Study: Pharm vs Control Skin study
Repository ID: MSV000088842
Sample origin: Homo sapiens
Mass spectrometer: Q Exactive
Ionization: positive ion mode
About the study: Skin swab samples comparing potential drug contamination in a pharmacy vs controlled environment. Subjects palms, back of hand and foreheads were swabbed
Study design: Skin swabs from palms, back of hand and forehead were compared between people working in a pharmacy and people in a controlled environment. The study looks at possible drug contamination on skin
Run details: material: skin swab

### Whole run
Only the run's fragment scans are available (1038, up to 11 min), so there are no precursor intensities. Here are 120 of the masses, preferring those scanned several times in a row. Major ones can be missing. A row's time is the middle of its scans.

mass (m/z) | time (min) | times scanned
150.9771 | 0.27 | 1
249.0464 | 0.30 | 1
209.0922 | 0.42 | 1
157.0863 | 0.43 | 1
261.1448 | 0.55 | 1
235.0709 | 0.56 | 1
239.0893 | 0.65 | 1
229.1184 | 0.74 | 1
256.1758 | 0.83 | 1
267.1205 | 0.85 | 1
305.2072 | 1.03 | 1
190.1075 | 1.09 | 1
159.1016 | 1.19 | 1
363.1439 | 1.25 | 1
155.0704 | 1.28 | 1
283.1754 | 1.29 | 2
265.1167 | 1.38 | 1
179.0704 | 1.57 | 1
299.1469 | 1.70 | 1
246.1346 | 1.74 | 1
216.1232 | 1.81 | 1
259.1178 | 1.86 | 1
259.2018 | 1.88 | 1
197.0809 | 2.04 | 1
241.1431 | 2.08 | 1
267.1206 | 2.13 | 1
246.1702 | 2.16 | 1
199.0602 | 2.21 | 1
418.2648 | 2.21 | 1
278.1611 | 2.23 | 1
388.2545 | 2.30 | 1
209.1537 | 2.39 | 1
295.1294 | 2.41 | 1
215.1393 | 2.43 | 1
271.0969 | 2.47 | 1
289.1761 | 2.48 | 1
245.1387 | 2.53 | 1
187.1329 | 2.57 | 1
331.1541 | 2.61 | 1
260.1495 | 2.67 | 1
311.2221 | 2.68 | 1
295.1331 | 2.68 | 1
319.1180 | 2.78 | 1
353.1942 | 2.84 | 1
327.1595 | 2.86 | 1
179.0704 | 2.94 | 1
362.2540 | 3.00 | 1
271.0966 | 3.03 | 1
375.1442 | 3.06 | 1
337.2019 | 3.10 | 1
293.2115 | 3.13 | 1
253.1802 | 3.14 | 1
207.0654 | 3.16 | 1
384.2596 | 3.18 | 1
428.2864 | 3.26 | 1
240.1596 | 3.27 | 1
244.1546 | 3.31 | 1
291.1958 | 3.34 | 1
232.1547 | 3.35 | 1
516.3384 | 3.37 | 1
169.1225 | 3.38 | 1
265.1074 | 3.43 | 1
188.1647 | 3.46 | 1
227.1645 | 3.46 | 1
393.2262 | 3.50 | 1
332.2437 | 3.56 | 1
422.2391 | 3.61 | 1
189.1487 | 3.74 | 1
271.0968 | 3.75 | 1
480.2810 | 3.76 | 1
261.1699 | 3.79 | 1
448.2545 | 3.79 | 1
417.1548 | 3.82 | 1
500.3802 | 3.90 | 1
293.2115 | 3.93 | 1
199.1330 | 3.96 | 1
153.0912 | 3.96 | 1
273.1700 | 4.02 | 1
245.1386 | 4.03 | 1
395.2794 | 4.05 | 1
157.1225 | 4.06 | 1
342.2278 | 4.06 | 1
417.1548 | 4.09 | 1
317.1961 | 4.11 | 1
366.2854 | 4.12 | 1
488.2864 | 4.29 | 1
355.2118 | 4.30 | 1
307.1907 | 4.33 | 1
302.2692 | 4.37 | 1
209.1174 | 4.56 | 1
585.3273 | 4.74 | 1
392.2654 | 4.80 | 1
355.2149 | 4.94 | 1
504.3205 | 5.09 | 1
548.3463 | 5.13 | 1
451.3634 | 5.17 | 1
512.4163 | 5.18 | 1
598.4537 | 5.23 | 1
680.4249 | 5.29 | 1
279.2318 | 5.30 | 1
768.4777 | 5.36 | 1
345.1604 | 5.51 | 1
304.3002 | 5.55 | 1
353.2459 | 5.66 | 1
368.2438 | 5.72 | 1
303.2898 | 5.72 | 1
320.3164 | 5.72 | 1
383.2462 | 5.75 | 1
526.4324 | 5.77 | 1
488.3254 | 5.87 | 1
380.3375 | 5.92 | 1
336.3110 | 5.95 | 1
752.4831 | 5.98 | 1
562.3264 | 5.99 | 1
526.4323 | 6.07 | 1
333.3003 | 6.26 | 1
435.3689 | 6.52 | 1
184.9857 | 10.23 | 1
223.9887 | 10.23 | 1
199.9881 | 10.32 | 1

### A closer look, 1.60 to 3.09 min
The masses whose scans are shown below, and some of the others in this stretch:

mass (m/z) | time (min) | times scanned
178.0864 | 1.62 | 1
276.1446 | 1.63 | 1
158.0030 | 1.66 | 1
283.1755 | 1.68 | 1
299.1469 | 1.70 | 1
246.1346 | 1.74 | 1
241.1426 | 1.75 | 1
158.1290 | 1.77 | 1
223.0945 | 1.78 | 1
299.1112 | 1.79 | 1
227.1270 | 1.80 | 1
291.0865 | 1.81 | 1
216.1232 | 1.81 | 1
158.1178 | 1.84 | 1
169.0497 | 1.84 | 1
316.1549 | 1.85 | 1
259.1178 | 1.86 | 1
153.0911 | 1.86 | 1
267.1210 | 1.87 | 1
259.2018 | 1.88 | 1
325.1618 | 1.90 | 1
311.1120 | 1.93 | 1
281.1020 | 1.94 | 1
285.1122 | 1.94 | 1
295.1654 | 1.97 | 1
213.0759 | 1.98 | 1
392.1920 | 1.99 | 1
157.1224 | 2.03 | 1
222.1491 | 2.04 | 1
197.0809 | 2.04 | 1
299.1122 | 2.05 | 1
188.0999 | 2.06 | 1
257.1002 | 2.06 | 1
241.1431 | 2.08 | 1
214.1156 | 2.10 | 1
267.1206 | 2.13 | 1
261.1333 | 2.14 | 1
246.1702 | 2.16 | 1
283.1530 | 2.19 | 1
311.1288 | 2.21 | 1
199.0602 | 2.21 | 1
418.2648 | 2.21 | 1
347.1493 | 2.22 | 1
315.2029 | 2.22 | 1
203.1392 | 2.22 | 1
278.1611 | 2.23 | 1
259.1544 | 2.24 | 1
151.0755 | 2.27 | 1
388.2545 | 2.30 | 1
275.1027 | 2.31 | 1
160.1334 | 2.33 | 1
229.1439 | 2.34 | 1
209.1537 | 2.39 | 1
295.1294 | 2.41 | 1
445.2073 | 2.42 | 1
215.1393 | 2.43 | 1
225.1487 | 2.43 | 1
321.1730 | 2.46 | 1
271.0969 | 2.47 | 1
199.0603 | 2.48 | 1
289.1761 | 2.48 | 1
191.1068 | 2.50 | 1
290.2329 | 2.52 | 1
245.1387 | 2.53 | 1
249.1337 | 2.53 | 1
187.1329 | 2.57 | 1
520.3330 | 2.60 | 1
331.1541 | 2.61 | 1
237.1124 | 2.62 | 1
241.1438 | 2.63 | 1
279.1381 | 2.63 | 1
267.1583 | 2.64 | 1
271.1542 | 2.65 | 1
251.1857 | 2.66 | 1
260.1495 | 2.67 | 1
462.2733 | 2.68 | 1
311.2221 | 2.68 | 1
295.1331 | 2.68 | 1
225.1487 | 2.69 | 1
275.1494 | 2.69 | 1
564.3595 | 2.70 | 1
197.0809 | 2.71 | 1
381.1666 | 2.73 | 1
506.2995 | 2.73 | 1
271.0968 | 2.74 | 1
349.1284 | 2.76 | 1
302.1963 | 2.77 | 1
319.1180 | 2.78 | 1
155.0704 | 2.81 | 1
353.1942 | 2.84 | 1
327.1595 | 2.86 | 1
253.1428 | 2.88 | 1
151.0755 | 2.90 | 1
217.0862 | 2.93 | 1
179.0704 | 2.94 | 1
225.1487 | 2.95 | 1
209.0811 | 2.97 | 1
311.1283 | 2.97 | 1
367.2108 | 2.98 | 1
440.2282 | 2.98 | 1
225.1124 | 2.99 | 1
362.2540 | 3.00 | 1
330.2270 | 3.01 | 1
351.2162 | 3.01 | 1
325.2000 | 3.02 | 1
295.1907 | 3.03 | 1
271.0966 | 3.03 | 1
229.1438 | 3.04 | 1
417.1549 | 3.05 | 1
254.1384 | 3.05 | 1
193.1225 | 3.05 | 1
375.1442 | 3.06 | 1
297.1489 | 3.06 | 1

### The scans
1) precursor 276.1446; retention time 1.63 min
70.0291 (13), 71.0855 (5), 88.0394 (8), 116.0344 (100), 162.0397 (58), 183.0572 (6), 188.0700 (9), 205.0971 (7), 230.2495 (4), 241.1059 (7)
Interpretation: Fragments: 188.0700 C11H10NO2+, 162.0397 C5H8NO5+, 116.0344 C4H6NO3+, 70.0291 C3H4NO+. Ion C12H22NO6+, likely [M+H]+ of C12H21NO6; structure open. Class: Carboxylic acids and derivatives.

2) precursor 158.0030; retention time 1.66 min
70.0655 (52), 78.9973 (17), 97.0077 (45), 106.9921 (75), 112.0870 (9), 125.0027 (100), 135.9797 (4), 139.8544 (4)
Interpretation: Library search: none. No confident formula.

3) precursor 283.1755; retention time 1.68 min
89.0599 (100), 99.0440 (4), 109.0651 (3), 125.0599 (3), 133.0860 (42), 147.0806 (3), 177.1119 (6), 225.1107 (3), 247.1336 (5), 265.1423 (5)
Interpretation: Peaks explained: 177.1119 C8H17O4+, 133.0860 C6H13O3+, 89.0599 C4H9O2+. [M+H]+ of C12H26O7, probably Hexaethylene glycol, OCCOCCOCCOCCOCCOCCO. Class: Organooxygen compounds.
Structure candidates for C12H26O7 [M+H]+, most likely first:
- Hexaethylene glycol, OCCOCCOCCOCCOCCOCCO (81%)
- other (19%)

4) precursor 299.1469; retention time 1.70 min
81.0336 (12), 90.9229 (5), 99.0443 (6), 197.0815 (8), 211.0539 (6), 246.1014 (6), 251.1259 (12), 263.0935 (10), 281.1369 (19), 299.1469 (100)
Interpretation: Ion C13H24NaO6+, likely [M+Na]+ of C13H24O6; structure open. This scan alone may not settle the call.

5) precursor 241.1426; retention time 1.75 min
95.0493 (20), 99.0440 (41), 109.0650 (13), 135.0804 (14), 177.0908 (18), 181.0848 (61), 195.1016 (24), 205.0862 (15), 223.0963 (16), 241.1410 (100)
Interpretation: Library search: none. No confident formula. Losses from the precursor: C2H6O to 195.1016. Small ions: 135.0804 C9H11O+, 109.0650 C7H9O+, 99.0440 C5H7O2+, 95.0493 C6H7O+.

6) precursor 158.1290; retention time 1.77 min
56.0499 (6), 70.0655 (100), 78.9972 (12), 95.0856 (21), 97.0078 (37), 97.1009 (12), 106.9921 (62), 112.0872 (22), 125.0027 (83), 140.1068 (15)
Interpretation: Fragments: 112.0872 C5H10N3+, 70.0655 C4H8N+. Ion formula probably C7H16N3O+. Some main peaks are unassigned, so the spectrum may be mixed.

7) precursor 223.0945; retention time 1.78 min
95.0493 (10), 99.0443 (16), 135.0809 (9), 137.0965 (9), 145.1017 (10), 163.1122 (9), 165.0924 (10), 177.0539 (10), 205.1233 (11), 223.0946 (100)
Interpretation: Ion C10H16NaO4+, likely [M+Na]+ of C10H16O4; structure open. This scan alone may not settle the call.

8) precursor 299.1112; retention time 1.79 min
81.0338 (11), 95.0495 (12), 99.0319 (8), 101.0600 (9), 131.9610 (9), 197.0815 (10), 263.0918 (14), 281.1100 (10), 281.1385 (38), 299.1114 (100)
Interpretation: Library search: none. No confident formula. Small ions: 101.0600 C5H9O2+, 95.0495 C6H7O+, 81.0338 C5H5O+.

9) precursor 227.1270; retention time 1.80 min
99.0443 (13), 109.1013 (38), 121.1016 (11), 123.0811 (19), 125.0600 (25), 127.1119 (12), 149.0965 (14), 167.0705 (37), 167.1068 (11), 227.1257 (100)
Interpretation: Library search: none. No confident formula. Losses from the precursor: C2H4O2 to 167.1068. Small ions: 167.0705 C9H11O3+, 149.0965 C10H13O+, 125.0600 C7H9O2+, 123.0811 C8H11O+, 109.1013 C8H13+.

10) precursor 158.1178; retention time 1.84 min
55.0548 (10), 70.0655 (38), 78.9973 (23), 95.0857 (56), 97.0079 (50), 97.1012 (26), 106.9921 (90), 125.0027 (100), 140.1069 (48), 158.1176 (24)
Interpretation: Fragment formulas: 140.1069 C8H14NO+, 95.0857 C7H11+. Ion formula C8H16NO2+; adduct and structure open. Some main peaks are unassigned, so the spectrum may be mixed.

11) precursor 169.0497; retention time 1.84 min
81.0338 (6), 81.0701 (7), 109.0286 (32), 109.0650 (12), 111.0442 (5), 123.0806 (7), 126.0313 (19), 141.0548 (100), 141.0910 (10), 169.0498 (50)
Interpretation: Peaks explained: 141.0548 C7H9O3+, 109.0286 C6H5O2+. Ion C8H9O4+, likely [M+H]+ of C8H8O4; structure open.

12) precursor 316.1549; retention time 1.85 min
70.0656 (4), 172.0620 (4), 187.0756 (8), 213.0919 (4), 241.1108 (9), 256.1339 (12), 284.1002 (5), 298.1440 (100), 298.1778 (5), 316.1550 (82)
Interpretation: Fragment formulas: 298.1440 C18H20NO3+, 256.1339 C16H18NO2+. oxycodone, C18H21NO4, [M+H]+, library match (level 2). SMILES COc1ccc2c3c1OC1C(=O)CCC4(O)C(C2)N(C)CCC314. Compound class: Phenanthrenes and derivatives.

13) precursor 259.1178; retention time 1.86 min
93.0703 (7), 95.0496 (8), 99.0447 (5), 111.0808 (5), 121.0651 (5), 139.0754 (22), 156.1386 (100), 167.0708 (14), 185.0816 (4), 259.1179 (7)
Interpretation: Ion formula C12H19O6+; adduct and structure open. Another ion of the same compound would help confirm this. Some main peaks are unassigned, so the spectrum may be mixed.

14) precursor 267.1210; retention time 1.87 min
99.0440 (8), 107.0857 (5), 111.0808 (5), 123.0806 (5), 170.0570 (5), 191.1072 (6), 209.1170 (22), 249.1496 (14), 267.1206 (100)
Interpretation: Ion formula probably C12H20NaO5+. This scan alone may not settle the call.

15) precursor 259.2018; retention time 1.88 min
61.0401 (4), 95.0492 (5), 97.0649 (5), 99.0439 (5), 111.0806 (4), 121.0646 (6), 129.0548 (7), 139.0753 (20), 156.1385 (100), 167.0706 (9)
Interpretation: Fragments: 156.1385 C9H18NO+, 139.0753 C8H11O2+, 129.0548 C6H9O3+, 121.0646 C8H9O+. [M+H]+ of C13H26N2O3; best candidate, uncertain: 2-[3-(hexanoylamino)propyl-dimethylazaniumyl]acetate, CCCCCC(=O)NCCC[N+](C)(C)CC(=O)[O-].
Structure candidates for C13H26N2O3 [M+H]+, most likely first:
- 2-[3-(hexanoylamino)propyl-dimethylazaniumyl]acetate, CCCCCC(=O)NCCC[N+](C)(C)CC(=O)[O-] (54%)
- other (46%)

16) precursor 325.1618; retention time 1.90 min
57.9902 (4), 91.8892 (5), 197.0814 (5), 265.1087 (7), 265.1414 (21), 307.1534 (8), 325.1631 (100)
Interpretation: Ion formula probably C15H26NaO6+. This scan alone may not settle the call.

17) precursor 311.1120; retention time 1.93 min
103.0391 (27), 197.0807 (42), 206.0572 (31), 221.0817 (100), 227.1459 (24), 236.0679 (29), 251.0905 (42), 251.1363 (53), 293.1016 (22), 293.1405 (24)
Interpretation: Ion formula probably C15H19O7+. This scan alone may not settle the call.

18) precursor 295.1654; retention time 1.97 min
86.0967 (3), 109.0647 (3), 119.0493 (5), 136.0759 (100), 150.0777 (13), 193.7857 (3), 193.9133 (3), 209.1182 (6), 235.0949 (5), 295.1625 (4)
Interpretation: Fragments: 209.1182 C12H17O3+, 136.0759 C8H10NO+, 119.0493 C8H7O+. Ion C15H23N2O4+, likely [M+H]+ of C15H22N2O4; structure open. Class: Carboxylic acids and derivatives.
Structure candidates for C15H22N2O4 [M+H]+, most likely first:
- H-Tyr-Ile-OH, CCC(C)C(NC(=O)C(N)Cc1ccc(O)cc1)C(=O)O (23%)
- H-Tyr-Leu-OH, CC(C)CC(NC(=O)C(N)Cc1ccc(O)cc1)C(=O)O (12%)
- other (65%)

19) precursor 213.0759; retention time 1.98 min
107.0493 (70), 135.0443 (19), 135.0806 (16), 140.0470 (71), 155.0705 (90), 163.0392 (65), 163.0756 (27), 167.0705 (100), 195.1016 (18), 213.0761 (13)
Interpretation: Fragments: 167.0705 C9H11O3+, 155.0705 C8H11O3+. [M+H]+ of C10H12O5; best candidate, uncertain: Danielone, COc1cc(C(=O)CO)cc(OC)c1O.
Structure candidates for C10H12O5 [M+H]+, most likely first:
- Danielone, COc1cc(C(=O)CO)cc(OC)c1O (67%)
- other (33%)

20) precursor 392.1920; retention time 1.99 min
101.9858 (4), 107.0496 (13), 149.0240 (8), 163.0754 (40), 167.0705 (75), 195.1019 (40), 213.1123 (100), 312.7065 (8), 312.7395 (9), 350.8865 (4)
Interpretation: Fragment formulas: 213.1123 C11H17O4+, 167.0705 C9H11O3+, 163.0754 C10H11O2+. Tentatively Dihydrosyringin, COc1cc(CCCO)cc(OC)c1OC1OC(CO)C(O)C(O)C1O or a related isomer (C17H26O9, [M+NH4]+). Class: Organooxygen compounds.

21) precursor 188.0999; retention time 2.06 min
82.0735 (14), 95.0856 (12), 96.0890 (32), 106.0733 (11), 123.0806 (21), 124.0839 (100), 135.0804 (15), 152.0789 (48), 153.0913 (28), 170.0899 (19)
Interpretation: Ion formula C9H15O4+; adduct and structure open. What was isolated is the M+1 isotope of that ion.

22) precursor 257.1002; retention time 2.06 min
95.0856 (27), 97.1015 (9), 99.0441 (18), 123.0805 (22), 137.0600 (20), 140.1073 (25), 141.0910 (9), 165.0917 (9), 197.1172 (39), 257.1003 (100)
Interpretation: Ion C10H18NaO6+, likely [M+Na]+ of C10H18O6; structure open. Another ion of the same compound would help confirm this.

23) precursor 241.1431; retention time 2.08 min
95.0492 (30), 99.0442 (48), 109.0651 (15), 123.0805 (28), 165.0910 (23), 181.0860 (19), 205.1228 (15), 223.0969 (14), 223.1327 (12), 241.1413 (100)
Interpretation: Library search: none. Candidate ion formulas, none certain: C13H21O4+, score 0.83. If right, neutral C13H20O4, [M+H]+. Under C13H21O4+: peaks explained: 123.0805 C8H11O+, 99.0442 C5H7O2+, 95.0492 C6H7O+. Losses from the precursor: H2O to 223.1327, 2 H2O to 205.1228.

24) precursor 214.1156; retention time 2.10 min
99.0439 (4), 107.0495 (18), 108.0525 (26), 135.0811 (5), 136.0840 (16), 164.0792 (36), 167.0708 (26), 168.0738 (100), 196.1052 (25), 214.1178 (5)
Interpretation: Ion formula C11H17O4+; adduct and structure open. What was isolated is the M+1 isotope of that ion.

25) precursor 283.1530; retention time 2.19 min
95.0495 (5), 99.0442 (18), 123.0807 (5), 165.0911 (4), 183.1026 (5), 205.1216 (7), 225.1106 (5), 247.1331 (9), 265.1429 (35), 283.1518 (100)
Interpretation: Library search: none. No confident formula. Losses from the precursor: H2O to 265.1429, 2 H2O to 247.1331. Small ions: 123.0807 C8H11O+, 99.0442 C5H7O2+, 95.0495 C6H7O+.

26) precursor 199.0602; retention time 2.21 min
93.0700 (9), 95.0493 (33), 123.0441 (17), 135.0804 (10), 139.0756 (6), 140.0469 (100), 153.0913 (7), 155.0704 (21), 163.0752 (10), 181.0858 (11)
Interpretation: Fragment formulas: 155.0704 C8H11O3+, 123.0441 C7H7O2+, 95.0493 C6H7O+, 93.0700 C7H9+. Tentatively Syringic acid, COc1cc(C(=O)O)cc(OC)c1O or a related isomer (C9H10O5, [M+H]+). Class: Benzene and substituted derivatives.
Structure candidates for C9H10O5 [M+H]+, most likely first:
- Syringic acid, COc1cc(C(=O)O)cc(OC)c1O (18%)
- 3-Hydroxy-4,5-dimethoxybenzoic acid, COc1cc(C(=O)O)cc(O)c1OC (16%)
- other (66%)

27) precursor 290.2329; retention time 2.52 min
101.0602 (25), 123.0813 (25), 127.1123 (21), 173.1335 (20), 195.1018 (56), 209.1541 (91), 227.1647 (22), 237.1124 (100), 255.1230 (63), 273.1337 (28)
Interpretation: Peaks explained: 227.1647 C13H23O3+, 209.1541 C13H21O2+, 123.0813 C8H11O+, 101.0602 C5H9O2+. Ion formula probably C15H32NO4+.

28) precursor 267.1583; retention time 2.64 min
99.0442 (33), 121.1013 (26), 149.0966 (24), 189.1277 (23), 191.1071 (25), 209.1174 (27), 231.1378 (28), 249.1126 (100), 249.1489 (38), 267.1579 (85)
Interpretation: Ion formula probably C15H23O4+. This scan alone may not settle the call.

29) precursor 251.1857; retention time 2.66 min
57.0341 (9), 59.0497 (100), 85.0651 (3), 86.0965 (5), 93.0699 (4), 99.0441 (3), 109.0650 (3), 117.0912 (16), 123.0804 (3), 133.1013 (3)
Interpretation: Peaks explained: 117.0912 C6H13O2+, 59.0497 C3H7O+, 57.0341 C3H5O+. Ion C12H27O5+, likely [M+H]+ of C12H26O5; structure open. Class: Organooxygen compounds.
Structure candidates for C12H26O5 [M+H]+, most likely first:
- Tetrapropylene glycol, CC(O)COC(C)COC(C)COC(C)CO (48%)
- CC(O)COCC(C)OC(C)COCC(C)O (5%)
- 1-[2-[2-(2-hydroxypropoxy)propoxy]propoxy]propan-2-ol, CC(O)COCC(C)OCC(C)OCC(C)O (4%)
- CC(O)COC(C)COCC(C)OCC(C)O (4%)
- other (39%)

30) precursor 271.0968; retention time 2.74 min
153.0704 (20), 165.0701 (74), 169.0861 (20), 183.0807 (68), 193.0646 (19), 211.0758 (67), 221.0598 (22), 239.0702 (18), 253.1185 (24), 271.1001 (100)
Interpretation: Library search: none. Candidate ion formulas, none certain: C16H15O4+, score 0.87. If right, neutral C16H14O4, [M+H]+. Under C16H15O4+: assigned ions: 183.0807 C13H11O+, 165.0701 C13H9+. Losses from the precursor: CH4O to 239.0702, C2H4O2 to 211.0758.

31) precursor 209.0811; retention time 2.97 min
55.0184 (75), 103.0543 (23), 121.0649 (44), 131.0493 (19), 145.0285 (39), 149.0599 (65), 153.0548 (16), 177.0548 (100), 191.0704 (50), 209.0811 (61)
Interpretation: Assigned ions: 191.0704 C11H11O3+, 177.0548 C10H9O3+, 149.0599 C9H9O2+, 55.0184 C3H3O+. [M+H]+ of C11H12O4, probably Sinapaldehyde, COc1cc(C=CC=O)cc(OC)c1O. Class: Phenols.
Structure candidates for C11H12O4 [M+H]+, most likely first:
- Sinapaldehyde, COc1cc(C=CC=O)cc(OC)c1O (84%)
- other (16%)

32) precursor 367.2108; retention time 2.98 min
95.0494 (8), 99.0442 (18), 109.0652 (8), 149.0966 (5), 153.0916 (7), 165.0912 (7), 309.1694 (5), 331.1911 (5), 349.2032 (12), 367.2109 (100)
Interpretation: Ion formula probably C18H32NaO6+.

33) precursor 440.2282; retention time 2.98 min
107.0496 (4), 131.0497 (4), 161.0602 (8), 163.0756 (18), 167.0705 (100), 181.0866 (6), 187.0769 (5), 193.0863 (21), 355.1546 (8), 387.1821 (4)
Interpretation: Fragment formulas: 193.0863 C11H13O3+, 167.0705 C9H11O3+, 163.0756 C10H11O2+. [M+NH4]+ of C22H30O8; best candidate, uncertain: 5,5'-Dimethoxysecoisolariciresinol, COc1cc(CC(CO)C(CO)Cc2cc(OC)c(O)c(OC)c2)cc(OC)c1O. Class: Dibenzylbutane lignans.
Structure candidates for C22H30O8 [M+NH4]+, most likely first:
- 5,5'-Dimethoxysecoisolariciresinol, COc1cc(CC(CO)C(CO)Cc2cc(OC)c(O)c(OC)c2)cc(OC)c1O (54%)
- other (46%)

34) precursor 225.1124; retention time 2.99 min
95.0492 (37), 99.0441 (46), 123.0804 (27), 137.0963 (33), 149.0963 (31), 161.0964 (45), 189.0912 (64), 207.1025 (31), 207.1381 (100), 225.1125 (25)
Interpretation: Assigned product ions: 189.0912 C12H13O2+, 161.0964 C11H13O+, 99.0441 C5H7O2+, 95.0492 C6H7O+. Ion formula C12H17O4+; adduct and structure open.

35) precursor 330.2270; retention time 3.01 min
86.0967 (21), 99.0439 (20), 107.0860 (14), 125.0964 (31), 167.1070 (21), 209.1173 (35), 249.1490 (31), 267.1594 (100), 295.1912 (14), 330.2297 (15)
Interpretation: Assigned product ions: 295.1912 C17H27O4+, 267.1594 C15H23O4+, 249.1490 C15H21O3+, 167.1070 C10H15O2+, 125.0964 C8H13O+, 99.0439 C5H7O2+. Ion formula C17H32NO5+; adduct and structure open.

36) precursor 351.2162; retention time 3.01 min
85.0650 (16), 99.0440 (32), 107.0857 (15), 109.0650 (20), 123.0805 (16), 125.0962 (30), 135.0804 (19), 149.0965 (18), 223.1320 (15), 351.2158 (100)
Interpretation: Ion C20H31O5+, likely [M+H]+ of C20H30O5; structure open.

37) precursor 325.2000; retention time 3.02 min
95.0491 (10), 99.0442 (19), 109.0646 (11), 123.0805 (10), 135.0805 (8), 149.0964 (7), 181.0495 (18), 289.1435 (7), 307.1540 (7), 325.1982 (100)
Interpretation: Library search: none. No confident formula. Small ions: 135.0805 C9H11O+, 123.0805 C8H11O+, 109.0646 C7H9O+, 99.0442 C5H7O2+, 95.0491 C6H7O+.

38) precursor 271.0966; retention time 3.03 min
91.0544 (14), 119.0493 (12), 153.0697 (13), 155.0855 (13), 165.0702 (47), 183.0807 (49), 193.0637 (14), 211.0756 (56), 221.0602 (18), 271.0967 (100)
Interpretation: Fragment formulas: 211.0756 C14H11O2+, 183.0807 C13H11O+, 165.0702 C13H9+. Tentatively COc1cc(C=Cc2ccc(O)c(C=O)c2)ccc1O or a related isomer (C16H14O4, [M+H]+). Class: Stilbenes.
Structure candidates for C16H14O4 [M+H]+, most likely first:
- COc1cc(C=Cc2ccc(O)c(C=O)c2)ccc1O (12%)
- COc1cc(C=Cc2ccc(O)cc2)cc(C=O)c1O (in silico) (5%)
- other (83%)

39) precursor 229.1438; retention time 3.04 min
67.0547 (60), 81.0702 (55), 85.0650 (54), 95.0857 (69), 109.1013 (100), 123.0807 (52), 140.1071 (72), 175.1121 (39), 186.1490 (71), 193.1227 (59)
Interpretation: Peaks explained: 193.1227 C12H17O2+, 109.1013 C8H13+, 95.0857 C7H11+, 67.0547 C5H7+. Ion C12H21O4+, likely [M+H]+ of C12H20O4; structure open.

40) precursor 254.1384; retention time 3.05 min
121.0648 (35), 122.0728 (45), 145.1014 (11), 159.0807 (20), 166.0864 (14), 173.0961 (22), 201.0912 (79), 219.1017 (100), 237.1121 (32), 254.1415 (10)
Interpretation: Assigned ions: 237.1121 C13H17O4+, 219.1017 C13H15O3+, 201.0912 C13H13O2+, 173.0961 C12H13O+, 159.0807 C11H11O+, 121.0648 C8H9O+. Ion formula probably C13H20NO4+.

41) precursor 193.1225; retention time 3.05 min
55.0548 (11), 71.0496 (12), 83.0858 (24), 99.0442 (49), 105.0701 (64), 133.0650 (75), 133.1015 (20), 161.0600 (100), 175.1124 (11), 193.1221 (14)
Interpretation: Assigned ions: 133.0650 C9H9O+, 105.0701 C8H9+. Ion formula C12H17O2+; adduct and structure open.

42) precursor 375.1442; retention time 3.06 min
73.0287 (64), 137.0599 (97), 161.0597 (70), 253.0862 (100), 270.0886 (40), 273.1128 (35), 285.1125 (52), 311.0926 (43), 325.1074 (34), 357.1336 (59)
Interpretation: Assigned product ions: 253.0862 C16H13O3+, 161.0597 C10H9O2+, 137.0599 C8H9O2+. Tentatively COc1cc(C2Oc3c(OC)cc(C(=O)CCO)cc3C2CO)ccc1O or a related isomer (C20H22O7, [M+H]+).
Structure candidates for C20H22O7 [M+H]+, most likely first:
- COc1cc(C2Oc3c(OC)cc(C(=O)CCO)cc3C2CO)ccc1O (36%)
- other (64%)

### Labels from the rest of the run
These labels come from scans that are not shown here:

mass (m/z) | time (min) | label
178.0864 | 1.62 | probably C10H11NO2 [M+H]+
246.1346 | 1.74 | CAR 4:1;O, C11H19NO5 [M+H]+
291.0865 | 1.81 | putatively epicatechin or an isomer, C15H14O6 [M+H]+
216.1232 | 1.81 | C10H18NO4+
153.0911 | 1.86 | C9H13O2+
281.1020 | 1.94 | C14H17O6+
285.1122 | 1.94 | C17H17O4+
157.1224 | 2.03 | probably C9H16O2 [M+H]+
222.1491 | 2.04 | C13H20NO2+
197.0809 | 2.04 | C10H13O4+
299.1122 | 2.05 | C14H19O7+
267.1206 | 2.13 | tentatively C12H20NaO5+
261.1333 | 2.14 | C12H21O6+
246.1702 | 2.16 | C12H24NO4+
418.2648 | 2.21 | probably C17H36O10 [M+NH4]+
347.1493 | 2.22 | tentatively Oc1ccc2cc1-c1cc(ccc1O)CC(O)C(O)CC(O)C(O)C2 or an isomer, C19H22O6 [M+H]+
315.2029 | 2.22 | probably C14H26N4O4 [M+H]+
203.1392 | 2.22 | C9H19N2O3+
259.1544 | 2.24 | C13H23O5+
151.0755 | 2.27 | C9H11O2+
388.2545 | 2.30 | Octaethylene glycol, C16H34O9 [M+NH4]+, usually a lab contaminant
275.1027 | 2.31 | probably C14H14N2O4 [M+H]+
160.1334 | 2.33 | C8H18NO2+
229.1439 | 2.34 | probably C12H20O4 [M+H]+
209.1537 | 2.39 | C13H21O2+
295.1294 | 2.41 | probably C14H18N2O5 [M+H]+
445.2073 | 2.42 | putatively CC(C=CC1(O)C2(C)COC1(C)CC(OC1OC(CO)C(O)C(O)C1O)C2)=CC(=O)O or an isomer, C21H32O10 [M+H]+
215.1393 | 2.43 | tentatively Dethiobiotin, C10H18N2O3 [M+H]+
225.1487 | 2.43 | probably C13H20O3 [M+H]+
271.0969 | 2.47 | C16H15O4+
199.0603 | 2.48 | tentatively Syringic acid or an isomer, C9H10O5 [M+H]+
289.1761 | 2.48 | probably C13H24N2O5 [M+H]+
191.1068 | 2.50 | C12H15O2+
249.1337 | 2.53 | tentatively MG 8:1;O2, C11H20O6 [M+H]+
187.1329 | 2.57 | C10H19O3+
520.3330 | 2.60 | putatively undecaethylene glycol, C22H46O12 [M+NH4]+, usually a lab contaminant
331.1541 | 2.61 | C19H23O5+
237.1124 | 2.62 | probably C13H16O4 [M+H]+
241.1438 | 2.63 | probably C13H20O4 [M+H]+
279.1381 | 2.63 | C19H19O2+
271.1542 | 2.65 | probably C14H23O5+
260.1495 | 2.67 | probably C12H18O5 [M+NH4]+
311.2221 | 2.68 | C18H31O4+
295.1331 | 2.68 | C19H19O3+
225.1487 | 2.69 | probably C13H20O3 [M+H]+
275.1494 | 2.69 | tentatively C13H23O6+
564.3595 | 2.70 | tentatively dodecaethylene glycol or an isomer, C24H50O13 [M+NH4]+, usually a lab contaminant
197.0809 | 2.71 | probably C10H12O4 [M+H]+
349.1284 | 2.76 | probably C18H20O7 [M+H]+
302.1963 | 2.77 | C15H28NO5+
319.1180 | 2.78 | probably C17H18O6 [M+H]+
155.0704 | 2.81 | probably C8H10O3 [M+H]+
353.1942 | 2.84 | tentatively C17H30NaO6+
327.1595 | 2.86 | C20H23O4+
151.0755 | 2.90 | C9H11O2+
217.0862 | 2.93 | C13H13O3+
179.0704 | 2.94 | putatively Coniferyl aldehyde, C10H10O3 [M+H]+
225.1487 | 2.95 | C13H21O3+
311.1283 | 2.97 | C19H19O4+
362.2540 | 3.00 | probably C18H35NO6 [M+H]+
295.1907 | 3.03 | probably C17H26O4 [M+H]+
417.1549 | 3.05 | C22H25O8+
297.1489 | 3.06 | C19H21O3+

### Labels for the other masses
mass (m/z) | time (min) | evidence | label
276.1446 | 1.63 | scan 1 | probably C12H21NO6 [M+H]+
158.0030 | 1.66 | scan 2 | unlabelled
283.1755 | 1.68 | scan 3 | likely Hexaethylene glycol, C12H26O7 [M+H]+, usually a lab contaminant
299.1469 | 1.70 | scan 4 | probably C13H24O6 [M+Na]+
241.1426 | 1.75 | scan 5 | unlabelled
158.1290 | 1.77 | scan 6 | tentatively C7H16N3O+ (the spectrum may be mixed)
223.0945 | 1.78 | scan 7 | probably C10H16O4 [M+Na]+
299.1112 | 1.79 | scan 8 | unlabelled
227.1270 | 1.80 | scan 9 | unlabelled
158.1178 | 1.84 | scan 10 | probably C8H16NO2+ (the spectrum may be mixed)
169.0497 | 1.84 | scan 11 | probably C8H8O4 [M+H]+
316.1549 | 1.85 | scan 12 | putatively oxycodone, C18H21NO4 [M+H]+
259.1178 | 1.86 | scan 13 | probably C12H19O6+ (the spectrum may be mixed)
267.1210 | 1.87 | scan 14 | tentatively C12H20NaO5+
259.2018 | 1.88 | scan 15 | tentatively 2-[3-(hexanoylamino)propyl-dimethylazaniumyl]acetate, C13H26N2O3 [M+H]+
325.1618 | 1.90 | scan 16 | tentatively C15H26NaO6+
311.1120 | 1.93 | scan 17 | tentatively C15H19O7+
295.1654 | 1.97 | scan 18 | probably C15H22N2O4 [M+H]+
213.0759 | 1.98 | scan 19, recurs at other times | tentatively Danielone, C10H12O5 [M+H]+ (perhaps background, or a peak's tail)
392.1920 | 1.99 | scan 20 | tentatively Dihydrosyringin or an isomer, C17H26O9 [M+NH4]+
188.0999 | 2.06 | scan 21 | perhaps an isotope peak of C9H15O4+
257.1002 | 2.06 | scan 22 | probably C10H18O6 [M+Na]+
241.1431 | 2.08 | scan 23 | unlabelled
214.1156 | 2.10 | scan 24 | perhaps an isotope peak of C11H17O4+
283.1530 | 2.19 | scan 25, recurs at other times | unlabelled (perhaps background, or a peak's tail)
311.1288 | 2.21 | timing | probably [M+H-2H2O]+ of the molecule that gives 347.1493 (tentatively Oc1ccc2cc1-c1cc(ccc1O)CC(O)C(O)CC(O)C(O)C2 or an isomer)
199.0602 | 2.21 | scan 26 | tentatively Syringic acid or an isomer, C9H10O5 [M+H]+
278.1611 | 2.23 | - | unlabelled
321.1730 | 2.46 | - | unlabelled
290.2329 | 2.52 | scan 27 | tentatively C15H32NO4+
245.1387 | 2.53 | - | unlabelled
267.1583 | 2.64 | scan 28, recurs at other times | tentatively C15H23O4+ (perhaps background, or a peak's tail)
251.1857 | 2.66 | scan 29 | probably C12H26O5 [M+H]+
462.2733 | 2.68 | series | probably a PEG-type polymer or detergent, one of a series with steps of C2H4O
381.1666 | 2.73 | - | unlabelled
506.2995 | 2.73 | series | probably a PEG-type polymer or detergent, one of a series with steps of C2H4O
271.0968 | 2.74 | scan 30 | unlabelled
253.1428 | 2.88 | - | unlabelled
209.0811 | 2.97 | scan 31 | likely Sinapaldehyde, C11H12O4 [M+H]+
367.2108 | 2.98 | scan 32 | tentatively C18H32NaO6+
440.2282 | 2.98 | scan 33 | tentatively 5,5'-Dimethoxysecoisolariciresinol, C22H30O8 [M+NH4]+
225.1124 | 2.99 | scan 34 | C12H17O4+
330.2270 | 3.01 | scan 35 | C17H32NO5+
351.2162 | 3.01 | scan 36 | probably C20H30O5 [M+H]+
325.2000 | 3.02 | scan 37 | unlabelled
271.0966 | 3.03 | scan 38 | tentatively COc1cc(C=Cc2ccc(O)c(C=O)c2)ccc1O or an isomer, C16H14O4 [M+H]+
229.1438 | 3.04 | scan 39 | probably C12H20O4 [M+H]+
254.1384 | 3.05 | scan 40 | tentatively C13H20NO4+
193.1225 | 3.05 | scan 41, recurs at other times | C12H17O2+ (perhaps background, or a peak's tail)
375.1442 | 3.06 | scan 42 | tentatively COc1cc(C2Oc3c(OC)cc(C(=O)CCO)cc3C2CO)ccc1O or an isomer, C20H22O7 [M+H]+

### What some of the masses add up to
- At 2.22 min, 2 masses probably come from one molecule, tentatively Oc1ccc2cc1-c1cc(ccc1O)CC(O)C(O)CC(O)C(O)C2 or an isomer (C19H22O6): 347.1493 [M+H]+ and 311.1288 [M+H-2H2O]+.